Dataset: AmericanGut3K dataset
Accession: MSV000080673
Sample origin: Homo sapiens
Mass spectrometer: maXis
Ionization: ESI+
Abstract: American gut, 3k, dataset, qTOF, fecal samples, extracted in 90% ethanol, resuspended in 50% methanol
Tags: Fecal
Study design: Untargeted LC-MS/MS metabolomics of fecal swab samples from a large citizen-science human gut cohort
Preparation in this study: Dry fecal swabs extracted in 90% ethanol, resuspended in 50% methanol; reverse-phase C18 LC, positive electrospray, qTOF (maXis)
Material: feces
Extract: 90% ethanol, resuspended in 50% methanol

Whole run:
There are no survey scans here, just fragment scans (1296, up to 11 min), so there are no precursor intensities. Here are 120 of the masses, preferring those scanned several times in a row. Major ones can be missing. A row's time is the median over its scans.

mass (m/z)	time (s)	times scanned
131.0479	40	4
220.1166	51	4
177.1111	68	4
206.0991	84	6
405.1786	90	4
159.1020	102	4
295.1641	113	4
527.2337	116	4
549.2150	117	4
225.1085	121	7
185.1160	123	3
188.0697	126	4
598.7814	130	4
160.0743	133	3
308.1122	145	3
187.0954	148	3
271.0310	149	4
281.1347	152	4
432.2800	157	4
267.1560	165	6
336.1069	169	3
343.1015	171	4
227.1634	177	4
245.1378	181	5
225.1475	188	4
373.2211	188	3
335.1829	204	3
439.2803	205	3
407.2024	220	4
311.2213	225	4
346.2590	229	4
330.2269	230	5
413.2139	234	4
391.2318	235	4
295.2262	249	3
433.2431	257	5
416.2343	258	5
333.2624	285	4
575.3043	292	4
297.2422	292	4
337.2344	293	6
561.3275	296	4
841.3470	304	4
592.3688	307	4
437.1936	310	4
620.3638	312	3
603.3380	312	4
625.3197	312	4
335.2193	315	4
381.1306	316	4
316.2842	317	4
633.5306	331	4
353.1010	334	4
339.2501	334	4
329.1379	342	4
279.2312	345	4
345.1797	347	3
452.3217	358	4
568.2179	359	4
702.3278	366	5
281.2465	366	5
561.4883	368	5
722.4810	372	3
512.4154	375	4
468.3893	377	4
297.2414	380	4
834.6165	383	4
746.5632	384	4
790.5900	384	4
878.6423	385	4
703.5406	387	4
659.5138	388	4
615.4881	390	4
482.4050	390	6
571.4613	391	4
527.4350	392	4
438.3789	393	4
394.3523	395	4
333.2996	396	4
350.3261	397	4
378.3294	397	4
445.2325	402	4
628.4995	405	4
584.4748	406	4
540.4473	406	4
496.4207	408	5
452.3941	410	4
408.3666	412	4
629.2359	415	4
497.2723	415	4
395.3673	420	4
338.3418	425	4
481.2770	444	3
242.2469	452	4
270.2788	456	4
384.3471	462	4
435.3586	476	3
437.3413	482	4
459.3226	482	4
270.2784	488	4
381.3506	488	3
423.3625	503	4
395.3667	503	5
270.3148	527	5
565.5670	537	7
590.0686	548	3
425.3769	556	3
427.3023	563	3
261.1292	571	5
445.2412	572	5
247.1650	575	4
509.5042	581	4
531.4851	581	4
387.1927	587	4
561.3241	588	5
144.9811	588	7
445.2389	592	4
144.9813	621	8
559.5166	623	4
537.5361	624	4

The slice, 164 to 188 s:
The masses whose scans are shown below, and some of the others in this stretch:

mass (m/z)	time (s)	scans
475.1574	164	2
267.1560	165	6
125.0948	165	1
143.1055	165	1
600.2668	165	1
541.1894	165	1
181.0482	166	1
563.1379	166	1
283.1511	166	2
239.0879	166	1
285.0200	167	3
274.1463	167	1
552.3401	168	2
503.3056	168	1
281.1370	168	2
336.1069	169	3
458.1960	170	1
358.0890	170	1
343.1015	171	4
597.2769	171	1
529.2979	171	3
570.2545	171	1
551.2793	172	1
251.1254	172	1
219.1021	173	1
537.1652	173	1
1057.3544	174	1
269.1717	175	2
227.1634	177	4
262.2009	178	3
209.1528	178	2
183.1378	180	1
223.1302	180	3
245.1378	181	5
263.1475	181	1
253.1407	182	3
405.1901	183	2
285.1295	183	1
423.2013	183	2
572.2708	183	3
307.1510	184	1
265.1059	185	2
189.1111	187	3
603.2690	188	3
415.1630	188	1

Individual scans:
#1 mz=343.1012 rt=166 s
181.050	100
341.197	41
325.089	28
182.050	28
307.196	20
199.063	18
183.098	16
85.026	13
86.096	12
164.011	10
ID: Mass differences fit H2O to 325.089. Small ions: 86.096 C5H12N+. No confident formula. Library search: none.

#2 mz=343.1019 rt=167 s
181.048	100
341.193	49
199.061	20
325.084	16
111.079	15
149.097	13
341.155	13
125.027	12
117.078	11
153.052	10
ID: Tentative composition C15H19O9+.

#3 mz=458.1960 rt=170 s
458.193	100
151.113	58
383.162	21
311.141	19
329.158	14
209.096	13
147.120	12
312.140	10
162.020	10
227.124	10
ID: Mass differences fit C2H5NO2 to 383.162. No confident formula. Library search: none.

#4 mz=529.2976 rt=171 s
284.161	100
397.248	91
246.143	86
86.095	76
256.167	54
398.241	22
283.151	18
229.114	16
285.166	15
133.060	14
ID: C23H41N6O8+; most likely C23H40N6O8 as [M+H]+. No structure assigned.
Peak assignments: 284.161: C13H22N3O4+; 229.114: C5H17N4O6+; 133.060: C4H9N2O3+

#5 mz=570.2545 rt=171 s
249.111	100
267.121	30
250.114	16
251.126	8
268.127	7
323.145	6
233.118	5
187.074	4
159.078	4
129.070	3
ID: C27H40NO12+; most likely C27H36O12 as [M+NH4]+. No structure assigned.
Peak assignments: 267.121: C14H19O5+; 251.126: C14H19O4+; 249.111: C14H17O4+; 233.118: C14H17O3+

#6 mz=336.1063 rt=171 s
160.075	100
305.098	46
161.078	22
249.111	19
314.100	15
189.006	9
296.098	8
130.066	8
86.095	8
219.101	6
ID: Mass differences fit C6H8O6 to 160.075. Small ions: 130.066 C9H8N+. No confident formula. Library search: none.

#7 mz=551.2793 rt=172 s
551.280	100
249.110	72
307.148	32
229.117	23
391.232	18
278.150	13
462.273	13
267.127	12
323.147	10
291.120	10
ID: Comes out with scan 4, and the two masses fit one molecule, C23H40N6O8, as [M+H]+ there and [M+Na]+ here. The ion is then C23H40N6NaO8+.
Peak assignments: 551.280: C23H40N6NaO8+ (precursor); 462.273: C23H36N5O5+; 267.127: C17H17NO2+•

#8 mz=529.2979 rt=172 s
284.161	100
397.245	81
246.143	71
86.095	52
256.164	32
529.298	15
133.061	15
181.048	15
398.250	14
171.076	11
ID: C23H41N6O8+; most likely C23H40N6O8 as [M+H]+. No structure assigned.
Peak assignments: 529.298: C23H41N6O8+ (precursor); 171.076: C7H11N2O3+; 133.061: C4H9N2O3+

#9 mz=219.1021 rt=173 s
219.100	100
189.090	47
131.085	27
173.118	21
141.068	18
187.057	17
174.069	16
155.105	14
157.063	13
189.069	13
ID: Tentative composition C13H15O3+.

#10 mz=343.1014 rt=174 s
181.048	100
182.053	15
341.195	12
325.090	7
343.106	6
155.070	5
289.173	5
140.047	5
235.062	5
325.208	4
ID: Tentative composition C15H19O9+. A better scan would help confirm this.
Peak assignments: 325.090: C15H17O8+ (loss of H2O); 181.048: C9H9O4+; 155.070: C8H11O3+

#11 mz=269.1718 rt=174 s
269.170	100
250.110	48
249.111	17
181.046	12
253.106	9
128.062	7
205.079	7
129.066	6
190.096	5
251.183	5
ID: No confident formula. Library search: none.

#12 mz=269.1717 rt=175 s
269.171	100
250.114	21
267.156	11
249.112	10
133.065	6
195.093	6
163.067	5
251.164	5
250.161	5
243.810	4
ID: No confident formula. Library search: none.

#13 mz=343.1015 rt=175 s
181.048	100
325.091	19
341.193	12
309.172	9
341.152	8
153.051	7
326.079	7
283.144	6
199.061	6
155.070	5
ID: Tentative composition C15H19O9+.
Peak assignments: 325.091: C15H17O8+ (loss of H2O); 181.048: C9H9O4+; 155.070: C8H11O3+

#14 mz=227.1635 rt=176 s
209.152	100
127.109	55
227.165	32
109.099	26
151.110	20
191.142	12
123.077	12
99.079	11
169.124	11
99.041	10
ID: The ion is C13H23O3+. A better scan would help confirm this.

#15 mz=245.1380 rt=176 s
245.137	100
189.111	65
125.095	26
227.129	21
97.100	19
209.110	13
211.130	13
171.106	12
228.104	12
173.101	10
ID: Tentative composition C12H21O5+.

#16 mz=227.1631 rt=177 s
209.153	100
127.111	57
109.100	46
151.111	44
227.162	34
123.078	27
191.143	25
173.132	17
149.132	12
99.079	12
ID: C13H23O3+; most likely C13H22O3 as [M+H]+. No structure assigned.
Peak assignments: 227.162: C13H23O3+ (precursor); 209.153: C13H21O2+ (loss of H2O); 191.143: C13H19O+ (loss of 2 H2O); 173.132: C13H17+ (loss of 3 H2O); 151.111: C10H15O+ (loss of C3H8O2); 149.132: C11H17+ (loss of C2H6O3); 127.111: C8H15O+
Ranked candidates for C13H22O3 [M+H]+: 6,6-dimethyl-2,5,10-undecanetrione, CC(=O)CCCC(C)(C)C(=O)CCC(C)=O, p=19%; not listed, p=81%

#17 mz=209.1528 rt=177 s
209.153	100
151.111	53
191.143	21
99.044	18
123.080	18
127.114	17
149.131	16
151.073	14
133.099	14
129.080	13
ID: Comes out with scan 16, and the two masses fit one molecule, C13H22O3, as [M+H]+ there and [M+H-H2O]+ here. So this ion is probably C13H21O2+.

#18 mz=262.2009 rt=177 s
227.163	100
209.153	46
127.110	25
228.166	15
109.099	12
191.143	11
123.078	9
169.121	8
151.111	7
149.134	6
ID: Tentative composition C13H28NO4+. A better scan would help confirm this.
Peak assignments: 227.163: C13H23O3+ (loss of H2O + NH3); 209.153: C13H21O2+ (loss of 2 H2O + NH3); 191.143: C13H19O+; 151.111: C10H15O+

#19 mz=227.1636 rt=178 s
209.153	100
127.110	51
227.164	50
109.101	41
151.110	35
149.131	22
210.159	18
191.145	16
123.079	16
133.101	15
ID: C13H23O3+; most likely C13H22O3 as [M+H]+. No structure assigned. A better scan would help confirm this.
Peak assignments: 227.164: C13H23O3+ (precursor); 209.153: C13H21O2+ (loss of H2O); 151.110: C10H15O+ (loss of C3H8O2); 133.101: C10H13+; 109.101: C8H13+

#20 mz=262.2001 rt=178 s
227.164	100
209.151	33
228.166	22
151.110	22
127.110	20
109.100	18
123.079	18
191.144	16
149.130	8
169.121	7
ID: Tentative composition C13H28NO4+. A better scan would help confirm this.
Peak assignments: 227.164: C13H23O3+ (loss of H2O + NH3); 169.121: C10H17O2+; 127.110: C8H15O+; 123.079: C8H11O+; 109.100: C8H13+

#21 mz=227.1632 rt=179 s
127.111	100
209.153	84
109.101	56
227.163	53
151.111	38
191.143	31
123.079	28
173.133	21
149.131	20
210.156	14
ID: The ion is C13H23O3+.
Peak assignments: 227.163: C13H23O3+ (precursor); 209.153: C13H21O2+ (loss of H2O); 191.143: C13H19O+ (loss of 2 H2O); 173.133: C13H17+ (loss of 3 H2O); 151.111: C10H15O+ (loss of C3H8O2); 127.111: C8H15O+; 123.079: C8H11O+; 109.101: C8H13+

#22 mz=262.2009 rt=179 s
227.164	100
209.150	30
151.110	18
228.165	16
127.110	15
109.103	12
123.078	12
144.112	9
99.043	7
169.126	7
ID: Tentative composition C13H28NO4+. Some main peaks are unassigned, so the spectrum may be mixed.

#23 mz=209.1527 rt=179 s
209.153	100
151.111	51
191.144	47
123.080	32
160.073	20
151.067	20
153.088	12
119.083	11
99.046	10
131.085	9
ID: Comes out with scan 16, and together they fit one molecule, C13H22O3, as [M+H]+ there and [M+H-H2O]+ here. That would make the ion C13H21O2+.
Peak assignments: 209.153: C13H21O2+ (precursor); 191.144: C13H19O+ (loss of H2O); 151.111: C10H15O+ (loss of C3H6O); 131.085: C10H11+; 123.080: C8H11O+ (loss of C5H10O)
Ranked candidates for C13H20O2 [M+H]+: CC(=O)C=CC12OC1(C)CCCC2(C)C, p=24%; hydroxy-beta-ionone, CC(=O)C=CC1=C(C)CC(O)CC1(C)C, p=6%; Nectriatone C, CC(=O)C=CC1(C)C(C)CCC(=O)C1C, p=4%; not listed, p=66%

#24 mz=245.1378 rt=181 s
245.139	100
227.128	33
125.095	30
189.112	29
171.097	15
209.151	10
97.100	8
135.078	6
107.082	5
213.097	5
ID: C12H21O5+; most likely C12H20O5 as [M+H]+. No structure assigned.
Peak assignments: 245.139: C12H21O5+ (precursor); 227.128: C12H19O4+ (loss of H2O); 189.112: C9H17O4+ (loss of C3H4O); 125.095: C8H13O+; 97.100: C7H13+

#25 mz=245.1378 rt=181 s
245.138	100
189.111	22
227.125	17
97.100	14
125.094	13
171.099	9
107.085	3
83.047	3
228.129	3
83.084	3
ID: The ion is C12H21O5+. A better scan would help confirm this.

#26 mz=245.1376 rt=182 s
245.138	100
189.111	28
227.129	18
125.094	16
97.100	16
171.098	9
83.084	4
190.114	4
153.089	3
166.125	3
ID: The ion is C12H21O5+. A better scan would help confirm this.

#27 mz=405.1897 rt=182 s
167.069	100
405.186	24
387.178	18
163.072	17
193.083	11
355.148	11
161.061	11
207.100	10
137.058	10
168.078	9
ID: C22H29O7+; most likely C22H28O7 as [M+H]+. No structure assigned.
Peak assignments: 405.186: C22H29O7+ (precursor); 387.178: C22H27O6+ (loss of H2O); 207.100: C12H15O3+; 167.069: C9H11O3+

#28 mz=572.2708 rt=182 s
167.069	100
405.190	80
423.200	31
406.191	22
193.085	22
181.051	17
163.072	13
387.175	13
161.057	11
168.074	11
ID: [M+NH4]+ of C27H38O12; a weak lead is Ssioriside, COc1cc(CC(CO)C(COC2OCC(O)C(O)C2O)Cc2cc(OC)c(O)c(OC)c2)cc(OC)c1O or something close to it.
Peak assignments: 423.200: C22H31O8+; 405.190: C22H29O7+; 193.085: C11H13O3+; 181.051: C12H7NO+•; 167.069: C9H11O3+

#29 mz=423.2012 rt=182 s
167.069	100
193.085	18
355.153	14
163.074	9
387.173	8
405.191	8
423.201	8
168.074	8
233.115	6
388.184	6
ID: Tentatively 5,5'-Dimethoxysecoisolariciresinol, COc1cc(CC(CO)C(CO)Cc2cc(OC)c(O)c(OC)c2)cc(OC)c1O (C22H30O8, [M+H]+).
Peak assignments: 423.201: C22H31O8+ (precursor); 405.191: C22H29O7+ (loss of H2O); 355.153: C21H23O5+; 193.085: C11H13O3+; 167.069: C9H11O3+; 163.074: C10H11O2+
Ranked candidates for C22H30O8 [M+H]+: 5,5'-Dimethoxysecoisolariciresinol, COc1cc(CC(CO)C(CO)Cc2cc(OC)c(O)c(OC)c2)cc(OC)c1O, p=56%; not listed, p=44%

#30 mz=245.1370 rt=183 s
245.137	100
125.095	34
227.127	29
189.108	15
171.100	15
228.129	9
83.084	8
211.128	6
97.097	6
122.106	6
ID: The ion is C12H21O5+. A better scan would help confirm this.

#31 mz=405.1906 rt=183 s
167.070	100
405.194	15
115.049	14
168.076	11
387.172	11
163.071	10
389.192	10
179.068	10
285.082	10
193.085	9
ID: Appears at about the same time as scan 29, and the two masses fit one molecule, C22H30O8, as [M+H]+ there and [M+H-H2O]+ here. That would make the ion C22H29O7+.
Peak assignments: 405.194: C22H29O7+ (precursor); 193.085: C11H13O3+; 167.070: C9H11O3+
Ranked candidates for C22H28O7 [M+H]+: COc1cc(CCC(=O)CC(O)CCc2cc(OC)c(O)c(OC)c2)ccc1O, p=19%; COc1cc(CCC(=O)c2c(O)cc(O)c(CCC(C)C)c2O)cc(OC)c1O, p=5%; not listed, p=76%

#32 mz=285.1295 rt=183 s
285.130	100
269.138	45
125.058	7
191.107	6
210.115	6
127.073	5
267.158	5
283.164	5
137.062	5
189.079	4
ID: No confident formula. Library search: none.

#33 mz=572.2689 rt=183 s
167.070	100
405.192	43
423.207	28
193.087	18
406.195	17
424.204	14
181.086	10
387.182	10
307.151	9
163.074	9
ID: The ion is C27H42NO12+.
Peak assignments: 405.192: C22H29O7+; 193.087: C11H13O3+; 181.086: C10H13O3+; 167.070: C9H11O3+; 163.074: C10H11O2+

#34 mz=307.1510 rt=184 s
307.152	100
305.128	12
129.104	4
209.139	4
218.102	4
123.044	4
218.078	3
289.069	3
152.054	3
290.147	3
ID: No confident formula. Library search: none.

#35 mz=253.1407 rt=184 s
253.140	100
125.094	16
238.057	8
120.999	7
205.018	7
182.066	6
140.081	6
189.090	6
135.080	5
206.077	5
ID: Small ions: 140.081 C6H10N3O+. No confident formula. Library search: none.

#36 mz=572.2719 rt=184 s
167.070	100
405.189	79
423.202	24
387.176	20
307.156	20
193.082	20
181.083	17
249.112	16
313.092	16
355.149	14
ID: Tentative composition C27H42NO12+.
Peak assignments: 423.202: C22H31O8+; 405.189: C22H29O7+; 313.092: C14H17O8+; 307.156: C20H21NO2+•; 249.112: C14H17O4+; 167.070: C9H11O3+
Ranked candidates for C27H38O12 [M+NH4]+: Ssioriside, COc1cc(CC(CO)C(COC2OCC(O)C(O)C2O)Cc2cc(OC)c(O)c(OC)c2)cc(OC)c1O, p=38%; not listed, p=62%

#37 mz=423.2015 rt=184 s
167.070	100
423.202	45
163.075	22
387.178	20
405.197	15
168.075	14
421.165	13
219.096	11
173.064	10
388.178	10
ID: Tentative composition C22H31O8+. Another ion of the same compound would help confirm this.
Peak assignments: 423.202: C22H31O8+ (precursor); 387.178: C22H27O6+ (loss of 2 H2O); 167.070: C9H11O3+; 163.075: C10H11O2+

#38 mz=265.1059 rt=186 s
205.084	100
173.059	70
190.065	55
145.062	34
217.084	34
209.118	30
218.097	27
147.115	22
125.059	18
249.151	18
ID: Mass differences fit C2H4O2 to 205.084. No confident formula. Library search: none.

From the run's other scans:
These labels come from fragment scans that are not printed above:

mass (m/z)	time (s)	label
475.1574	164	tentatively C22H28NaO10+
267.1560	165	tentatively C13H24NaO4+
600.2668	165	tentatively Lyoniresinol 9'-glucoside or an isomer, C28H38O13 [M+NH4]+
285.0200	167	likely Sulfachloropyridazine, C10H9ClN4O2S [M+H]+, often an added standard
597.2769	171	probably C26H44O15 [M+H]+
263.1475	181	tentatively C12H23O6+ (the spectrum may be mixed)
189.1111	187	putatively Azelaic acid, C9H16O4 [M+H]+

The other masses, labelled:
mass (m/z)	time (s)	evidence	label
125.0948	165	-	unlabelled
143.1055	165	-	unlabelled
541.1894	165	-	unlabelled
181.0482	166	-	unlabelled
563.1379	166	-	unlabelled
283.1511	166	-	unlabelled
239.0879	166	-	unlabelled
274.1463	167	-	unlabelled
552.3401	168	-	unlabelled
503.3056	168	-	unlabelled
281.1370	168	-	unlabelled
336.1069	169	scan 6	unlabelled
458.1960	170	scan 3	unlabelled
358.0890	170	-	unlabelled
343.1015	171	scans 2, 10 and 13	tentatively C15H19O9+
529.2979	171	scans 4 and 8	probably C23H40N6O8 [M+H]+
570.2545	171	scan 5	probably C27H36O12 [M+NH4]+
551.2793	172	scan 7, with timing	probably [M+Na]+ of the molecule that gives 529.2979 (C23H40N6O8)
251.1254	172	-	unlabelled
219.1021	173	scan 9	tentatively C13H15O3+
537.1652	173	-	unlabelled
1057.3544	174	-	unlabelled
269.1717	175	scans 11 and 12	unlabelled
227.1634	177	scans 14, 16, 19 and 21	probably C13H22O3 [M+H]+
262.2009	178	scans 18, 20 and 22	tentatively C13H28NO4+
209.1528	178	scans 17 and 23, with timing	probably [M+H-H2O]+ of the molecule that gives 227.1634 (C13H22O3)
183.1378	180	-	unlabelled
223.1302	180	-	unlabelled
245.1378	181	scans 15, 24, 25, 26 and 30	probably C12H20O5 [M+H]+
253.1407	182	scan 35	unlabelled
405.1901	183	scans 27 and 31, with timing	probably [M+H-H2O]+ of the molecule that gives 423.2013 (tentatively 5,5'-Dimethoxysecoisolariciresinol)
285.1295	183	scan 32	unlabelled
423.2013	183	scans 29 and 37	tentatively 5,5'-Dimethoxysecoisolariciresinol, C22H30O8 [M+H]+
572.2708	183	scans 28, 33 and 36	tentatively Ssioriside or an isomer, C27H38O12 [M+NH4]+
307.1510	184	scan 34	unlabelled
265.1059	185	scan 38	unlabelled
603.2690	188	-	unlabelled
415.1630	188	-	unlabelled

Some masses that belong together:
- At 171 s, 2 masses probably come from one molecule, C23H40N6O8: 529.2979 [M+H]+ and 551.2793 [M+Na]+.
- At 177 s, 2 masses probably come from one molecule, C13H22O3: 227.1634 [M+H]+ and 209.1528 [M+H-H2O]+.
- At 183 s, 2 masses probably come from one molecule, tentatively 5,5'-Dimethoxysecoisolariciresinol (C22H30O8): 423.2013 [M+H]+ and 405.1901 [M+H-H2O]+.